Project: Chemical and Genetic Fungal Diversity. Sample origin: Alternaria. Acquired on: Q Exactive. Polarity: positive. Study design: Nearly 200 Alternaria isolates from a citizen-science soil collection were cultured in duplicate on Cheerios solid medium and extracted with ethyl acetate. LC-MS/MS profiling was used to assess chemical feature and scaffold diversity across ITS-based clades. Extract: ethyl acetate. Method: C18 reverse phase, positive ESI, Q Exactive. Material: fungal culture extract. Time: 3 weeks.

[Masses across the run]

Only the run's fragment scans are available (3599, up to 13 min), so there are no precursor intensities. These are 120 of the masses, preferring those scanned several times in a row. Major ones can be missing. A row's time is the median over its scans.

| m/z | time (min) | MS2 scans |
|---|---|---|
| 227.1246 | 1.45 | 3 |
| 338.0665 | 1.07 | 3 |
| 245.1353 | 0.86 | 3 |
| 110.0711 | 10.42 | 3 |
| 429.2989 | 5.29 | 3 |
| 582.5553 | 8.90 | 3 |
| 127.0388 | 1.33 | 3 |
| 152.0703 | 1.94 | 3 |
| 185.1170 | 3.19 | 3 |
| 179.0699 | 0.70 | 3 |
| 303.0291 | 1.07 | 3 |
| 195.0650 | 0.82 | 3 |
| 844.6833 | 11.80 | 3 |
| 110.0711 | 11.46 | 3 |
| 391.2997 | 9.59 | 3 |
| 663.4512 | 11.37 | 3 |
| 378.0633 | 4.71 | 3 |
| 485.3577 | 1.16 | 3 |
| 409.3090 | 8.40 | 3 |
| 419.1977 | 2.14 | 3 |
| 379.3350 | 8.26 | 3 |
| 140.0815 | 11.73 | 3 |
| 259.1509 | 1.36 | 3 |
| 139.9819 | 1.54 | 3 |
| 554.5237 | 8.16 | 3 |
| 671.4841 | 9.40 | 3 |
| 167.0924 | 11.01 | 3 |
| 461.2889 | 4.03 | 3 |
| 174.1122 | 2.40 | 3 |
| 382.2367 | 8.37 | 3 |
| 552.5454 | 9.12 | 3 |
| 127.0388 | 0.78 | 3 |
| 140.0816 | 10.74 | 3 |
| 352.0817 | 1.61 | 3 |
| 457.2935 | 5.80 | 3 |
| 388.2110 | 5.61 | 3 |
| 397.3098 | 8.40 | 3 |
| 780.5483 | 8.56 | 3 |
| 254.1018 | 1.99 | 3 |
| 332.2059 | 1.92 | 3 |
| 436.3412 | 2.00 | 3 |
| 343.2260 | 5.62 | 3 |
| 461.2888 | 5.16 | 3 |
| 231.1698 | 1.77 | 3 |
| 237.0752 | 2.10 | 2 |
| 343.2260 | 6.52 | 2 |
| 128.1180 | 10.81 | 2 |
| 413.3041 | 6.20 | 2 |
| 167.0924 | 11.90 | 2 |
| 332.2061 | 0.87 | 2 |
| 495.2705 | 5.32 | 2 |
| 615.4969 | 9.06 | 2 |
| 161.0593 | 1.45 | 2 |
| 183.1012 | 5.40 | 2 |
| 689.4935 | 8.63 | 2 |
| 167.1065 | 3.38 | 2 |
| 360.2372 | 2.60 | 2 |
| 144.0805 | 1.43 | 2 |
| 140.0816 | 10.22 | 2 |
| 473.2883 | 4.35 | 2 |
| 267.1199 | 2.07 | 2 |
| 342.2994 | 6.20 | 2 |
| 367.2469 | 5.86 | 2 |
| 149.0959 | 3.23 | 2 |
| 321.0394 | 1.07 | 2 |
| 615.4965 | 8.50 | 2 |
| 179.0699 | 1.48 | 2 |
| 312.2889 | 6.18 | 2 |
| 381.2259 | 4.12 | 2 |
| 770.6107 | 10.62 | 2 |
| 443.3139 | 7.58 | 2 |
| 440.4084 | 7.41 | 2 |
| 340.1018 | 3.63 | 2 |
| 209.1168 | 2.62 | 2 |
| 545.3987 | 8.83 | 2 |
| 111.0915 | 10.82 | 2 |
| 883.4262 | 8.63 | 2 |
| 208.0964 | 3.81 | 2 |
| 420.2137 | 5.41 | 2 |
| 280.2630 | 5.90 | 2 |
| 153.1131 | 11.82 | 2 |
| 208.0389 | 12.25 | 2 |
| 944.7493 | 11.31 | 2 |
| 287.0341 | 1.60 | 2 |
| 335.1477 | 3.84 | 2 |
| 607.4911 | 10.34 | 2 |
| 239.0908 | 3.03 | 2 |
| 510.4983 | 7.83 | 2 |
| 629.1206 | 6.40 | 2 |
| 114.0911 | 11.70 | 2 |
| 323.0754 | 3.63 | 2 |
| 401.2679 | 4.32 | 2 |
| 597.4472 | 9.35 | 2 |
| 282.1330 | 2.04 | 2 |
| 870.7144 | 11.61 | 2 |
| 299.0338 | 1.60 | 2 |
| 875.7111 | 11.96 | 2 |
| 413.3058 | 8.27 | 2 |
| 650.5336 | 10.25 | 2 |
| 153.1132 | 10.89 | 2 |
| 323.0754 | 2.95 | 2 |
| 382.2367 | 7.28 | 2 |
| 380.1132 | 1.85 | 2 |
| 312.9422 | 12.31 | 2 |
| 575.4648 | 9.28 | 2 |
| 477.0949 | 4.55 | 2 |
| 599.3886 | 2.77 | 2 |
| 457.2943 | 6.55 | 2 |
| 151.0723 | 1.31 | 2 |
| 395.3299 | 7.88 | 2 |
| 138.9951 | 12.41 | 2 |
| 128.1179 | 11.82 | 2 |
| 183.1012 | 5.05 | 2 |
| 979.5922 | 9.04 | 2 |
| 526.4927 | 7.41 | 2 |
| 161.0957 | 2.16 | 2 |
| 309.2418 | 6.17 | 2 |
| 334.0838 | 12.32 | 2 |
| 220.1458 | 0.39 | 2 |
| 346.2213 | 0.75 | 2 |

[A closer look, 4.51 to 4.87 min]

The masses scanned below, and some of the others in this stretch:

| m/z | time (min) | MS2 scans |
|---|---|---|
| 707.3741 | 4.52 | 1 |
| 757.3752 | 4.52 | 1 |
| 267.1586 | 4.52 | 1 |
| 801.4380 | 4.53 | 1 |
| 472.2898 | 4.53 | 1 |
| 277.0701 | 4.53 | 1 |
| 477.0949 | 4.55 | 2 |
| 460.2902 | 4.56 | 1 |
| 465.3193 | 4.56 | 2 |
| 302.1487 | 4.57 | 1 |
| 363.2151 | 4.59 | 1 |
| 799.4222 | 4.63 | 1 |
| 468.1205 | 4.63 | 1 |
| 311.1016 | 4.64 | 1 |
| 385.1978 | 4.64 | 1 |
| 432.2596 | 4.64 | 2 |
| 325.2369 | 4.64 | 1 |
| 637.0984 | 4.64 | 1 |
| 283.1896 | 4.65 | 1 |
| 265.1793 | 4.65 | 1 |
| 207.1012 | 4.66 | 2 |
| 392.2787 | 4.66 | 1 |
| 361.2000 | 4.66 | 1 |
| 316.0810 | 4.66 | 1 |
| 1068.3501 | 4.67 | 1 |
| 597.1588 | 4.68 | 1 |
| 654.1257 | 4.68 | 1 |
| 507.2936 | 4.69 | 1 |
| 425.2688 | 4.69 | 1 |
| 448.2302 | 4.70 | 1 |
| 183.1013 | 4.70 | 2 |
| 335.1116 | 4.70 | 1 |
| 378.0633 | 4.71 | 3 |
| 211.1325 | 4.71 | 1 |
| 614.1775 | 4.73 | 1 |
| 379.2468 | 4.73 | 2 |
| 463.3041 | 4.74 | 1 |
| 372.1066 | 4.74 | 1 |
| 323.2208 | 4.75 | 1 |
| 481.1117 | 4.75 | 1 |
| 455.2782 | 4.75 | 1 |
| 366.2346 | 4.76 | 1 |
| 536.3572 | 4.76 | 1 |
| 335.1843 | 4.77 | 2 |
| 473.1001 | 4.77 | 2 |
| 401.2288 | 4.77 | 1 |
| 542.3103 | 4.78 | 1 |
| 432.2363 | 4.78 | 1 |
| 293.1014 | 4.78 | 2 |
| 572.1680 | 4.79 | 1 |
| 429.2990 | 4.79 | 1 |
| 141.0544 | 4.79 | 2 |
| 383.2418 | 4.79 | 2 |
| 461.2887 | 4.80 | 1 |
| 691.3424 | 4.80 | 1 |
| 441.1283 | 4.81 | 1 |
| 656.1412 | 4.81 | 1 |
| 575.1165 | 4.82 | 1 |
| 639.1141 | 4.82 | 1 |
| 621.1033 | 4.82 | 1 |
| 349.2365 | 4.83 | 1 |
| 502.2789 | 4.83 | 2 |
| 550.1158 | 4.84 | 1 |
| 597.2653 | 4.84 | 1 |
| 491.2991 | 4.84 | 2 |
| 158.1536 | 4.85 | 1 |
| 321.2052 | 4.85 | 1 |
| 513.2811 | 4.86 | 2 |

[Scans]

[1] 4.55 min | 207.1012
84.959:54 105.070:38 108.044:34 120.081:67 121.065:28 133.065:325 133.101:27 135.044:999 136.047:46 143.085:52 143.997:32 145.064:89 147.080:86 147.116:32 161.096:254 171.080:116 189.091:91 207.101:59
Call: The ion is C12H15O3+.
Annotated peaks:
m/z 133.065 C9H9O+ loss of C3H6O2
m/z 135.044 C8H7O2+ loss of C4H8O
m/z 143.085 C11H11+ loss of CH2O2 + H2O
m/z 145.064 C10H9O+ loss of C2H6O2
m/z 147.080 C10H11O+ loss of C2H4O2
m/z 161.096 C11H13O+ loss of CH2O2
m/z 171.080 C12H11O+ loss of 2 H2O
m/z 189.091 C12H13O2+ loss of H2O
m/z 207.101 precursor

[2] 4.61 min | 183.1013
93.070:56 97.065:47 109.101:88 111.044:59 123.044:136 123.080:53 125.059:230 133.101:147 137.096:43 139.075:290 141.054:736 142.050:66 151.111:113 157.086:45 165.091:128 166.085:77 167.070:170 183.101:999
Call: The ion is C10H15O3+.
Annotated peaks:
m/z 93.070 C7H9+ loss of C3H6O3
m/z 97.065 C6H9O+ loss of C4H6O2
m/z 109.101 C8H13+ loss of C2H2O3
m/z 111.044 C6H7O2+ loss of C4H8O
m/z 123.044 C7H7O2+ loss of C3H8O
m/z 123.080 C8H11O+ loss of C2H4O2
m/z 125.059 C7H9O2+ loss of C3H6O
m/z 137.096 C9H13O+ loss of CH2O2
m/z 139.075 C8H11O2+ loss of C2H4O
m/z 141.054 C7H9O3+ loss of C3H6
m/z 157.086 C8H13O3+ loss of C2H2
m/z 165.091 C10H13O2+ loss of H2O
m/z 167.070 C9H11O3+ loss of CH4
m/z 183.101 precursor

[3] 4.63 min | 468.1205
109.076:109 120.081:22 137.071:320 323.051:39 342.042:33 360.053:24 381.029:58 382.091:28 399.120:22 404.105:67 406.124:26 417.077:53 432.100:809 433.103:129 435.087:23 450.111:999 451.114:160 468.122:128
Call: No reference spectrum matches. Formula: undetermined. Neutral losses: H2O to 450.111, 2 H2O to 432.100. Low-mass fragments fit 137.071 C7H9N2O+, 109.076 C6H9N2+.

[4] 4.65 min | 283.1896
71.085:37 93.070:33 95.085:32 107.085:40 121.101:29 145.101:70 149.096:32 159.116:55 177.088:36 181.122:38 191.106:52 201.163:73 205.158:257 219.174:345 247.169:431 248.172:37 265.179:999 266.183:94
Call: Ion C16H27O4+, likely [M+H]+ of C16H26O4; structure open.
Annotated peaks:
m/z 145.101 C11H13+
m/z 201.163 C15H21+
m/z 205.158 C14H21O+ loss of C2H6O3
m/z 219.174 C15H23O+ loss of CH2O2 + H2O
m/z 247.169 C16H23O2+ loss of 2 H2O
m/z 265.179 C16H25O3+ loss of H2O

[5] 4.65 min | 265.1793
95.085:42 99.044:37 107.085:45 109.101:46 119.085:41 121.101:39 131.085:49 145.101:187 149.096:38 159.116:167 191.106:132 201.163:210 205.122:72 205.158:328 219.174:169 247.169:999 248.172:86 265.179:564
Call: Elutes with scan 4, and together they fit one molecule, C16H26O4, as [M+H]+ there and [M+H-H2O]+ here. The ion is then C16H25O3+.
Annotated peaks:
m/z 95.085 C7H11+
m/z 107.085 C8H11+
m/z 109.101 C8H13+
m/z 119.085 C9H11+
m/z 131.085 C10H11+
m/z 145.101 C11H13+
m/z 159.116 C12H15+
m/z 191.106 C12H15O2+ loss of C4H10O
m/z 201.163 C15H21+ loss of CH2O2 + H2O
m/z 205.122 C13H17O2+ loss of C3H8O
m/z 205.158 C14H21O+ loss of C2H4O2
m/z 219.174 C15H23O+ loss of CH2O2
m/z 247.169 C16H23O2+ loss of H2O
m/z 265.179 precursor

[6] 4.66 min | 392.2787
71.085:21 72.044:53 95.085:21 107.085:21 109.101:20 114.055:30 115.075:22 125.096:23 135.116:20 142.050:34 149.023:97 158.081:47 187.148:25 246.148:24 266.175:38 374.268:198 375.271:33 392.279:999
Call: The ion is C23H38NO4+.
Annotated peaks:
m/z 71.085 C5H11+
m/z 72.044 C3H6NO+
m/z 95.085 C7H11+
m/z 107.085 C8H11+
m/z 109.101 C8H13+
m/z 114.055 C5H8NO2+
m/z 115.075 C6H11O2+
m/z 125.096 C8H13O+
m/z 135.116 C10H15+
m/z 142.050 C6H8NO3+
m/z 149.023 C8H5O3+
m/z 158.081 C7H12NO3+
m/z 187.148 C14H19+
m/z 246.148 C15H20NO2+
m/z 266.175 C15H24NO3+
m/z 374.268 C23H36NO3+ loss of H2O
m/z 392.279 precursor

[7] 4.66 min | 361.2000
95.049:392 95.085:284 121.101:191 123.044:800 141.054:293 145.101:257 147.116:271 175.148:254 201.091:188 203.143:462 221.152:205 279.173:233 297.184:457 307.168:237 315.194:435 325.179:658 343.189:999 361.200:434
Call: The ion is C21H29O5+.
Annotated peaks:
m/z 95.049 C6H7O+
m/z 95.085 C7H11+
m/z 123.044 C7H7O2+
m/z 141.054 C7H9O3+
m/z 145.101 C11H13+
m/z 147.116 C11H15+
m/z 175.148 C13H19+
m/z 201.091 C13H13O2+
m/z 203.143 C14H19O+
m/z 221.152 C14H21O2+
m/z 279.173 C20H23O+
m/z 297.184 C20H25O2+ loss of CH2O2 + H2O
m/z 307.168 C21H23O2+ loss of 3 H2O
m/z 315.194 C20H27O3+ loss of CH2O2
m/z 325.179 C21H25O3+ loss of 2 H2O
m/z 343.189 C21H27O4+ loss of H2O
m/z 361.200 precursor

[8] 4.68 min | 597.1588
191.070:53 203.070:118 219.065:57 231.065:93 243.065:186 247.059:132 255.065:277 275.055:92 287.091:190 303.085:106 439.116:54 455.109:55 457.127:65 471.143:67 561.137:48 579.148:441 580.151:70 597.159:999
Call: The ion is C30H29O13+.
Annotated peaks:
m/z 191.070 C11H11O3+
m/z 203.070 C12H11O3+
m/z 219.065 C12H11O4+
m/z 231.065 C13H11O4+
m/z 243.065 C14H11O4+
m/z 247.059 C13H11O5+
m/z 255.065 C15H11O4+
m/z 275.055 C14H11O6+
m/z 287.091 C16H15O5+
m/z 303.085 C16H15O6+
m/z 439.116 C27H19O6+
m/z 457.127 C27H21O7+
m/z 471.143 C28H23O7+
m/z 561.137 C30H25O11+ loss of 2 H2O
m/z 579.148 C30H27O12+ loss of H2O
m/z 597.159 precursor

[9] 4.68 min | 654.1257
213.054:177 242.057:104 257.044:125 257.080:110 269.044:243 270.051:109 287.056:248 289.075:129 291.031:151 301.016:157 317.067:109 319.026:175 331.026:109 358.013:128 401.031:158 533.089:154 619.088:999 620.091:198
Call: Tentative composition C31H28NO13S+. Another ion of the same compound would help confirm this.
Annotated peaks:
m/z 213.054 C13H9O3+
m/z 242.057 C14H10O4+•
m/z 257.044 C14H9O5+
m/z 257.080 C15H13O4+
m/z 269.044 C15H9O5+
m/z 270.051 C15H10O5+•
m/z 291.031 C14H11O5S+
m/z 301.016 C15H9O5S+
m/z 317.067 C19H11NO4+•
m/z 319.026 C15H11O6S+
m/z 331.026 C16H11O6S+
m/z 401.031 C19H13O8S+
m/z 533.089 C28H21O9S+
m/z 619.088 C31H23O12S+ loss of H2O + NH3

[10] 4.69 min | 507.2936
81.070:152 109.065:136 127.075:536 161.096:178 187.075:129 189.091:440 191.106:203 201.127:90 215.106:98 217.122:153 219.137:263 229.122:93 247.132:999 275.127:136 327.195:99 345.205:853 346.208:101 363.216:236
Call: The ion is C28H43O8+.
Annotated peaks:
m/z 81.070 C6H9+
m/z 109.065 C7H9O+
m/z 127.075 C7H11O2+
m/z 161.096 C11H13O+
m/z 187.075 C12H11O2+
m/z 189.091 C12H13O2+
m/z 191.106 C12H15O2+
m/z 201.127 C14H17O+
m/z 215.106 C14H15O2+
m/z 217.122 C14H17O2+
m/z 219.137 C14H19O2+
m/z 229.122 C15H17O2+
m/z 247.132 C15H19O3+
m/z 275.127 C16H19O4+
m/z 327.195 C21H27O3+
m/z 345.205 C21H29O4+
m/z 363.216 C21H31O5+

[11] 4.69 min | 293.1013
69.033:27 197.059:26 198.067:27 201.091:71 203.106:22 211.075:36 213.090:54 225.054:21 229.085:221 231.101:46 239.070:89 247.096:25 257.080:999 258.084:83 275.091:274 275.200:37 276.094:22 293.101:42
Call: Level 2: Altenuene | C15H16O6 | [M+H]+ | COc1cc(O)c2c(c1)C1=CC(O)C(O)CC1(C)OC2=O.
Annotated peaks:
m/z 197.059 C13H9O2+
m/z 201.091 C13H13O2+ loss of C2H4O4
m/z 203.106 C13H15O2+ loss of C2H2O4
m/z 211.075 C14H11O2+
m/z 213.090 C14H13O2+ loss of CH4O4
m/z 225.054 C14H9O3+
m/z 229.085 C14H13O3+ loss of CH2O2 + H2O
m/z 231.101 C14H15O3+ loss of CH2O3
m/z 239.070 C15H11O3+ loss of 3 H2O
m/z 247.096 C14H15O4+ loss of CH2O2
m/z 257.080 C15H13O4+ loss of 2 H2O
m/z 275.091 C15H15O5+ loss of H2O
m/z 293.101 precursor

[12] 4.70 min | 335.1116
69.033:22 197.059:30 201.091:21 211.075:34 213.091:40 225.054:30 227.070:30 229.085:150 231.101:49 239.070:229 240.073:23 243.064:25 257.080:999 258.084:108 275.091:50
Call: The ion is C17H19O7+.
Annotated peaks:
m/z 229.085 C14H13O3+
m/z 231.101 C14H15O3+
m/z 239.070 C15H11O3+
m/z 257.080 C15H13O4+ loss of C2H6O3
m/z 275.091 C15H15O5+ loss of C2H4O2

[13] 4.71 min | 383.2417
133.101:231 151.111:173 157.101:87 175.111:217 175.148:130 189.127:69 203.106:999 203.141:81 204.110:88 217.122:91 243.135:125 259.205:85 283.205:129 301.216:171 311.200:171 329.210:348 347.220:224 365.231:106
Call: The ion is C21H35O6+.
Annotated peaks:
m/z 133.101 C10H13+
m/z 151.111 C10H15O+
m/z 157.101 C12H13+
m/z 175.111 C12H15O+
m/z 175.148 C13H19+
m/z 189.127 C13H17O+
m/z 203.106 C13H15O2+
m/z 259.205 C18H27O+
m/z 283.205 C20H27O+
m/z 301.216 C20H29O2+
m/z 311.200 C21H27O2+
m/z 329.210 C21H29O3+ loss of 3 H2O
m/z 347.220 C21H31O4+ loss of 2 H2O
m/z 365.231 C21H33O5+ loss of H2O

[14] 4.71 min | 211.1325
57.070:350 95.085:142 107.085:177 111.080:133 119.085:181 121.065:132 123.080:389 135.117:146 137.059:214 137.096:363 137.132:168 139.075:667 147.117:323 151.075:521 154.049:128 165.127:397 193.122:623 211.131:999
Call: Ion C12H19O3+, likely [M+H]+ of C12H18O3; structure open.
Annotated peaks:
m/z 57.070 C4H9+
m/z 95.085 C7H11+
m/z 107.085 C8H11+
m/z 111.080 C7H11O+
m/z 119.085 C9H11+ loss of C3H8O3
m/z 121.065 C8H9O+ loss of C4H10O2
m/z 123.080 C8H11O+ loss of C4H8O2
m/z 135.117 C10H15+ loss of C2H4O3
m/z 137.059 C8H9O2+ loss of C4H10O
m/z 137.096 C9H13O+ loss of C3H6O2
m/z 137.132 C10H17+ loss of C2H2O3
m/z 139.075 C8H11O2+ loss of C4H8O
m/z 147.117 C11H15+ loss of CH2O2 + H2O
m/z 151.075 C9H11O2+ loss of C3H8O
m/z 165.127 C11H17O+ loss of CH2O2
m/z 193.122 C12H17O2+ loss of H2O
m/z 211.131 precursor

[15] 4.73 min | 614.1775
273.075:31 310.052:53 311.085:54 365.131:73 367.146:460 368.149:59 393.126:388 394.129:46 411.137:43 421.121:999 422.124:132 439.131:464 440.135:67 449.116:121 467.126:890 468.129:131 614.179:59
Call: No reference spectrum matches. Candidate ion formulas, none certain: C30H33NO11P+, score 0.11.

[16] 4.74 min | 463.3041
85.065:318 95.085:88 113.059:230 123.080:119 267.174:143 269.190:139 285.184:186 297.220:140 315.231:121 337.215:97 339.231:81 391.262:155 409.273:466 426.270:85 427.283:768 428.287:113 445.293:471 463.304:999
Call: The ion is C27H43O6+.
Annotated peaks:
m/z 85.065 C5H9O+
m/z 95.085 C7H11+
m/z 113.059 C6H9O2+
m/z 123.080 C8H11O+
m/z 269.190 C19H25O+
m/z 285.184 C19H25O2+
m/z 297.220 C21H29O+
m/z 315.231 C21H31O2+
m/z 391.262 C27H35O2+
m/z 409.273 C27H37O3+ loss of 3 H2O
m/z 427.283 C27H39O4+ loss of 2 H2O
m/z 445.293 C27H41O5+ loss of H2O
m/z 463.304 precursor

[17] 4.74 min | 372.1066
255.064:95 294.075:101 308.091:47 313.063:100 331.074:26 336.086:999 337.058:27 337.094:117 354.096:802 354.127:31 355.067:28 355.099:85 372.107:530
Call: Ion C19H18NO7+, likely [M+H]+ of C19H17NO7; structure open.
Annotated peaks:
m/z 255.064 C15H11O4+
m/z 294.075 C17H12NO4+ loss of C2H6O3
m/z 308.091 C18H14NO4+ loss of CH2O2 + H2O
m/z 336.086 C19H14NO5+ loss of 2 H2O
m/z 337.094 C19H15NO5+•
m/z 354.096 C19H16NO6+ loss of H2O
m/z 372.107 precursor

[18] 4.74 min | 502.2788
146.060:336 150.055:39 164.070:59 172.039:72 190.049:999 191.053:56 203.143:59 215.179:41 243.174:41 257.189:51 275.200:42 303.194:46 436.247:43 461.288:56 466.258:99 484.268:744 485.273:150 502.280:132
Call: The ion is C28H40NO7+.
Annotated peaks:
m/z 146.060 C9H8NO+
m/z 164.070 C9H10NO2+
m/z 172.039 C10H6NO2+
m/z 190.049 C10H8NO3+
m/z 203.143 C14H19O+
m/z 215.179 C16H23+
m/z 243.174 C17H23O+
m/z 257.189 C18H25O+
m/z 275.200 C18H27O2+
m/z 303.194 C19H27O3+
m/z 436.247 C27H34NO4+
m/z 466.258 C28H36NO5+ loss of 2 H2O
m/z 484.268 C28H38NO6+ loss of H2O
m/z 502.280 precursor

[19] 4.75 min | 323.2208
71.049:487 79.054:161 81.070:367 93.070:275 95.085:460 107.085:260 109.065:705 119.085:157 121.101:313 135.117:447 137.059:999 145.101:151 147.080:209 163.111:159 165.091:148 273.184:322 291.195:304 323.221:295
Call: The ion is C19H31O4+.
Annotated peaks:
m/z 71.049 C4H7O+
m/z 79.054 C6H7+
m/z 81.070 C6H9+
m/z 93.070 C7H9+
m/z 95.085 C7H11+
m/z 107.085 C8H11+
m/z 109.065 C7H9O+
m/z 119.085 C9H11+
m/z 135.117 C10H15+
m/z 137.059 C8H9O2+
m/z 145.101 C11H13+
m/z 147.080 C10H11O+
m/z 163.111 C11H15O+
m/z 165.091 C10H13O2+
m/z 273.184 C18H25O2+
m/z 291.195 C18H27O3+ loss of CH4O
m/z 323.221 precursor

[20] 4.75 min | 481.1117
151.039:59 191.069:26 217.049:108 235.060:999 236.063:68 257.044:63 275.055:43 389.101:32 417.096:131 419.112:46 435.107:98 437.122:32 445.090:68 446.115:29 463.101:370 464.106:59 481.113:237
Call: Tentative composition C25H21O10+.
Annotated peaks:
m/z 151.039 C8H7O3+
m/z 217.049 C12H9O4+
m/z 235.060 C12H11O5+
m/z 257.044 C14H9O5+
m/z 275.055 C14H11O6+
m/z 417.096 C24H17O7+ loss of CH2O2 + H2O
m/z 419.112 C24H19O7+ loss of CH2O3
m/z 435.107 C24H19O8+ loss of CH2O2
m/z 445.090 C25H17O8+ loss of 2 H2O
m/z 463.101 C25H19O9+ loss of H2O
m/z 481.113 precursor

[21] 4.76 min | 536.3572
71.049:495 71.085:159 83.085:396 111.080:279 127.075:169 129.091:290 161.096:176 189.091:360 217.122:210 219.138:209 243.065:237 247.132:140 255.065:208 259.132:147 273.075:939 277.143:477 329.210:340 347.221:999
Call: Tentative composition C30H50NO7+.
Annotated peaks:
m/z 71.049 C4H7O+
m/z 71.085 C5H11+
m/z 83.085 C6H11+
m/z 111.080 C7H11O+
m/z 127.075 C7H11O2+
m/z 129.091 C7H13O2+
m/z 161.096 C11H13O+
m/z 189.091 C12H13O2+
m/z 217.122 C14H17O2+
m/z 219.138 C14H19O2+
m/z 243.065 C14H11O4+
m/z 247.132 C15H19O3+
m/z 255.065 C15H11O4+
m/z 259.132 C16H19O3+
m/z 273.075 C15H13O5+
m/z 277.143 C16H21O4+
m/z 329.210 C21H29O3+
m/z 347.221 C21H31O4+

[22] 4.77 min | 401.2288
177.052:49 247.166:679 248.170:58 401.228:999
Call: Ion C22H34NaO5+, likely [M+Na]+ of C22H34O5; structure open. Likely class: Prenol lipids.
Structure candidates for C22H34O5 [M+Na]+, most likely first:
9% Tricycloalternarene 7b, COC1CCC2=C(CC3C(C(C)CCC(O)C(C)(C)O)=CCC3(C)O2)C1=O
7% Tricycloalternarene 7a, COC1CCC(=O)C2=C1OC1(C)CC=C(C(C)CCC(O)C(C)(C)O)C1C2
84% other
Annotated peaks:
m/z 177.052 C8H10NaO3+
m/z 247.166 C14H24NaO2+
m/z 401.228 precursor

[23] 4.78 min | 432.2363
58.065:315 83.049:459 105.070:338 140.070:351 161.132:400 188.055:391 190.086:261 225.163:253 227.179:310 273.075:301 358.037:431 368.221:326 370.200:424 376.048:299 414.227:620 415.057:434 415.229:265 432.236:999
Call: Ion C24H34NO6+, likely [M+H]+ of C24H33NO6; structure open.
Annotated peaks:
m/z 58.065 C3H8N+
m/z 83.049 C5H7O+
m/z 105.070 C8H9+
m/z 140.070 C7H10NO2+
m/z 161.132 C12H17+
m/z 188.055 C7H10NO5+
m/z 190.086 C11H12NO2+
m/z 225.163 C17H21+
m/z 227.179 C17H23+
m/z 273.075 C15H13O5+
m/z 368.221 C23H30NO3+ loss of CH2O2 + H2O
m/z 370.200 C22H28NO4+ loss of C2H6O2
m/z 414.227 C24H32NO5+ loss of H2O
m/z 432.236 precursor

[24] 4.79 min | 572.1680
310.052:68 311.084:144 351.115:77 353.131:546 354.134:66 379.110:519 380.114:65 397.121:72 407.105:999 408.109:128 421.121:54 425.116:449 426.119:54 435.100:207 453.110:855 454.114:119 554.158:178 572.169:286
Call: Formula C25H23F2N7O7 ([M+H]+), rings plus double bonds: 17. No structure assigned.
Annotated peaks:
m/z 554.158 C25H22F2N7O6+ loss of H2O
m/z 572.169 precursor

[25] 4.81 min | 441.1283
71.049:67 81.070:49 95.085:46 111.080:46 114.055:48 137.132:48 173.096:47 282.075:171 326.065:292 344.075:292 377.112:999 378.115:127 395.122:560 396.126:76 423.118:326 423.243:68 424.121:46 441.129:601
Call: Ion C22H21N2O8+, likely [M+H]+ of C22H20N2O8; structure open.
Annotated peaks:
m/z 71.049 C4H7O+
m/z 81.070 C6H9+
m/z 95.085 C7H11+
m/z 111.080 C7H11O+
m/z 114.055 C5H8NO2+
m/z 173.096 C12H13O+
m/z 282.075 C16H12NO4+
m/z 326.065 C17H12NO6+
m/z 344.075 C17H14NO7+ loss of C5H7NO
m/z 377.112 C21H17N2O5+ loss of CH2O2 + H2O
m/z 395.122 C21H19N2O6+ loss of CH2O2
m/z 423.118 C22H19N2O7+ loss of H2O
m/z 441.129 precursor

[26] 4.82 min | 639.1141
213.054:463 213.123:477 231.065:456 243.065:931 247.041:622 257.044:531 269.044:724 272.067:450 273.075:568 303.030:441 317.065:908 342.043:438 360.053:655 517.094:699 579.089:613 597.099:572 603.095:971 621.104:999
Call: Formula only (level 4): C25H30BrF3N2O9, [M+H]+.
Annotated peaks:
m/z 213.054 C13H9O3+
m/z 213.123 C10H17N2O3+
m/z 231.065 C13H11O4+
m/z 243.065 C14H11O4+
m/z 257.044 C14H9O5+
m/z 269.044 C15H9O5+
m/z 272.067 C16H9F3N+
m/z 273.075 C15H13O5+
m/z 342.043 C11H11F3NO8+
m/z 360.053 C11H13F3NO9+
m/z 579.089 C23H28BrF2NO9+•
m/z 603.095 C25H27BrF3N2O7+ loss of 2 H2O
m/z 621.104 C25H29BrF3N2O8+ loss of H2O

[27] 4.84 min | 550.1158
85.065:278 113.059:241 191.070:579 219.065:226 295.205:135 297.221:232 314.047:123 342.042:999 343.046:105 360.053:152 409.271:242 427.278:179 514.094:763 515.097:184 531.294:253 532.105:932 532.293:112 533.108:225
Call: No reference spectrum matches. Candidate ion formulas, none certain: C23H29NNaO9S2+, score 0.23. Neutral losses: H2O to 532.105, 2 H2O to 514.094. Low-mass fragments fit 113.059 C6H9O2+, 85.065 C5H9O+.

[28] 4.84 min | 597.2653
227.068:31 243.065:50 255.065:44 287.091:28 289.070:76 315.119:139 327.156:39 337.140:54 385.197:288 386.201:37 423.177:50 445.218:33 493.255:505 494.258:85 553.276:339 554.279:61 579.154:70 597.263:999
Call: Tentative composition C31H42NaO10+.
Annotated peaks:
m/z 227.068 C12H12NaO3+
m/z 243.065 C14H11O4+
m/z 255.065 C15H11O4+
m/z 287.091 C16H15O5+
m/z 289.070 C15H13O6+
m/z 315.119 C16H20NaO5+
m/z 327.156 C18H24NaO4+
m/z 337.140 C19H22NaO4+
m/z 385.197 C21H30NaO5+
m/z 423.177 C23H28NaO6+
m/z 445.218 C23H34NaO7+
m/z 493.255 C28H38NaO6+
m/z 553.276 C30H42NaO8+ loss of CO2
m/z 597.263 precursor

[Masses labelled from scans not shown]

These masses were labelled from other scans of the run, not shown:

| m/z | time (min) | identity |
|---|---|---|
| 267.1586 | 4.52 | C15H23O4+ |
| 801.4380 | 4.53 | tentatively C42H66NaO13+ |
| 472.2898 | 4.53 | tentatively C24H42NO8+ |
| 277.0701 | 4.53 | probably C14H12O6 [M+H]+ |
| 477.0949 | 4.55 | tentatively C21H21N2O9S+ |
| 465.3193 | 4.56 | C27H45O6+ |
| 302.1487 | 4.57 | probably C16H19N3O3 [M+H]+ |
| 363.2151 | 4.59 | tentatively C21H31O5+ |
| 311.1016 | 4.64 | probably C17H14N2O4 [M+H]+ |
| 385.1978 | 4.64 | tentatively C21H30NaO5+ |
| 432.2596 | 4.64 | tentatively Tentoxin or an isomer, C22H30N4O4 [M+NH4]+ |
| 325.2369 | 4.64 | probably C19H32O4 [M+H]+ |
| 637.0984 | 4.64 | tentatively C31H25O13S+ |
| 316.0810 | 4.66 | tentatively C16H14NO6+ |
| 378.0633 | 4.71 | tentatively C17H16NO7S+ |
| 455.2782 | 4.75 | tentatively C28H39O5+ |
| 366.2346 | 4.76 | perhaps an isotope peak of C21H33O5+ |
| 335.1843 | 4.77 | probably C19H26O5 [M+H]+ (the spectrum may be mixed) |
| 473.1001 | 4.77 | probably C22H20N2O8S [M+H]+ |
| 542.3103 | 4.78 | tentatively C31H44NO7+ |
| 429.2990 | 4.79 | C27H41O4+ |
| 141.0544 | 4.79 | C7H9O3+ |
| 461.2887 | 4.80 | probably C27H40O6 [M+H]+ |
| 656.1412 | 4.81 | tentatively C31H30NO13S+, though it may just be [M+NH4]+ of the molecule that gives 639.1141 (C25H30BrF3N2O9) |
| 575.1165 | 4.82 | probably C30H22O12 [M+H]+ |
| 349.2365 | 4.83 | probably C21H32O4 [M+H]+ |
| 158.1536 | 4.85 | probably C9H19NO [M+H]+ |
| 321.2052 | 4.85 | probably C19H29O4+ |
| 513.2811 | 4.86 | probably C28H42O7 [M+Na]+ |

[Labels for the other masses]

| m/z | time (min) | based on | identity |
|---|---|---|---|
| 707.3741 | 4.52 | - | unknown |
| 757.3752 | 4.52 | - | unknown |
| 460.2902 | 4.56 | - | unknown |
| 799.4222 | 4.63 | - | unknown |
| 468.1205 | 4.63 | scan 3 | unknown |
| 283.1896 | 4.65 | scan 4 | probably C16H26O4 [M+H]+ |
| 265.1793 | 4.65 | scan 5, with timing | probably [M+H-H2O]+ of the molecule that gives 283.1896 (C16H26O4) |
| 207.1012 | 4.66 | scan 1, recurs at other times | C12H15O3+ (perhaps background, or a peak's tail) |
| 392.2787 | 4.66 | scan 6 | C23H38NO4+ |
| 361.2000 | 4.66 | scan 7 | C21H29O5+ |
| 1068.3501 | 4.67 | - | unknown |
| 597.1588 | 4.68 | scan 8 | C30H29O13+ |
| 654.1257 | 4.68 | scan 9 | tentatively C31H28NO13S+ |
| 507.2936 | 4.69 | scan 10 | C28H43O8+ |
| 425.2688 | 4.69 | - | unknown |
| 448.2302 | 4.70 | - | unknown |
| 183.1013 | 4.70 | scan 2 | C10H15O3+ |
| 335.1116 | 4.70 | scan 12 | C17H19O7+ |
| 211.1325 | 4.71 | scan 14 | probably C12H18O3 [M+H]+ |
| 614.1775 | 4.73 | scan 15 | unknown |
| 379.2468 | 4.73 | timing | probably [M+H]+ of the molecule that gives 401.2288 (C22H34O5) |
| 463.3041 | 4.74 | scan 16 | C27H43O6+ |
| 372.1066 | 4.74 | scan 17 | probably C19H17NO7 [M+H]+ |
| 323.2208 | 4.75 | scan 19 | C19H31O4+ |
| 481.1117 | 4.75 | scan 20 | tentatively C25H21O10+ |
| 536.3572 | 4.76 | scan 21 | tentatively C30H50NO7+ |
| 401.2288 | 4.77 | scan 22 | probably C22H34O5 [M+Na]+ |
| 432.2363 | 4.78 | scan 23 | probably C24H33NO6 [M+H]+ |
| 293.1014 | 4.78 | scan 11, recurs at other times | putatively Altenuene, C15H16O6 [M+H]+ (perhaps background, or a peak's tail) |
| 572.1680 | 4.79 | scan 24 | probably C25H23F2N7O7 [M+H]+ |
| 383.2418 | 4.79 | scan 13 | C21H35O6+ |
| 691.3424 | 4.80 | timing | probably [2M+Na]+ of the molecule that gives 335.1843 (C19H26O5) |
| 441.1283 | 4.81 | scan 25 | probably C22H20N2O8 [M+H]+ |
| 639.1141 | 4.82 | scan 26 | probably C25H30BrF3N2O9 [M+H]+ |
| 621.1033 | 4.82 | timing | probably [M+H-H2O]+ of the molecule that gives 639.1141 (C25H30BrF3N2O9) |
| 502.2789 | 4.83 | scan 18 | C28H40NO7+ |
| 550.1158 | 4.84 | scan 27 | unknown |
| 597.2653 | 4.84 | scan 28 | tentatively C31H42NaO10+ |
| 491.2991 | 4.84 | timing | probably [M+H]+ of the molecule that gives 513.2811 (C28H42O7) |

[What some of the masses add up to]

- At 4.65 min, 2 masses probably come from one molecule, C16H26O4: 283.1896 [M+H]+ and 265.1793 [M+H-H2O]+.
- At 4.77 min, 2 masses probably come from one molecule, C19H26O5: 335.1843 [M+H]+ and 691.3424 [2M+Na]+.
- At 4.77 min, 2 masses probably come from one molecule, C22H34O5: 401.2288 [M+Na]+ and 379.2468 [M+H]+.
- At 4.82 min, 2 masses probably come from one molecule, C25H30BrF3N2O9: 639.1141 [M+H]+ and 621.1033 [M+H-H2O]+.
- At 4.86 min, 2 masses probably come from one molecule, C28H42O7: 513.2811 [M+Na]+ and 491.2991 [M+H]+.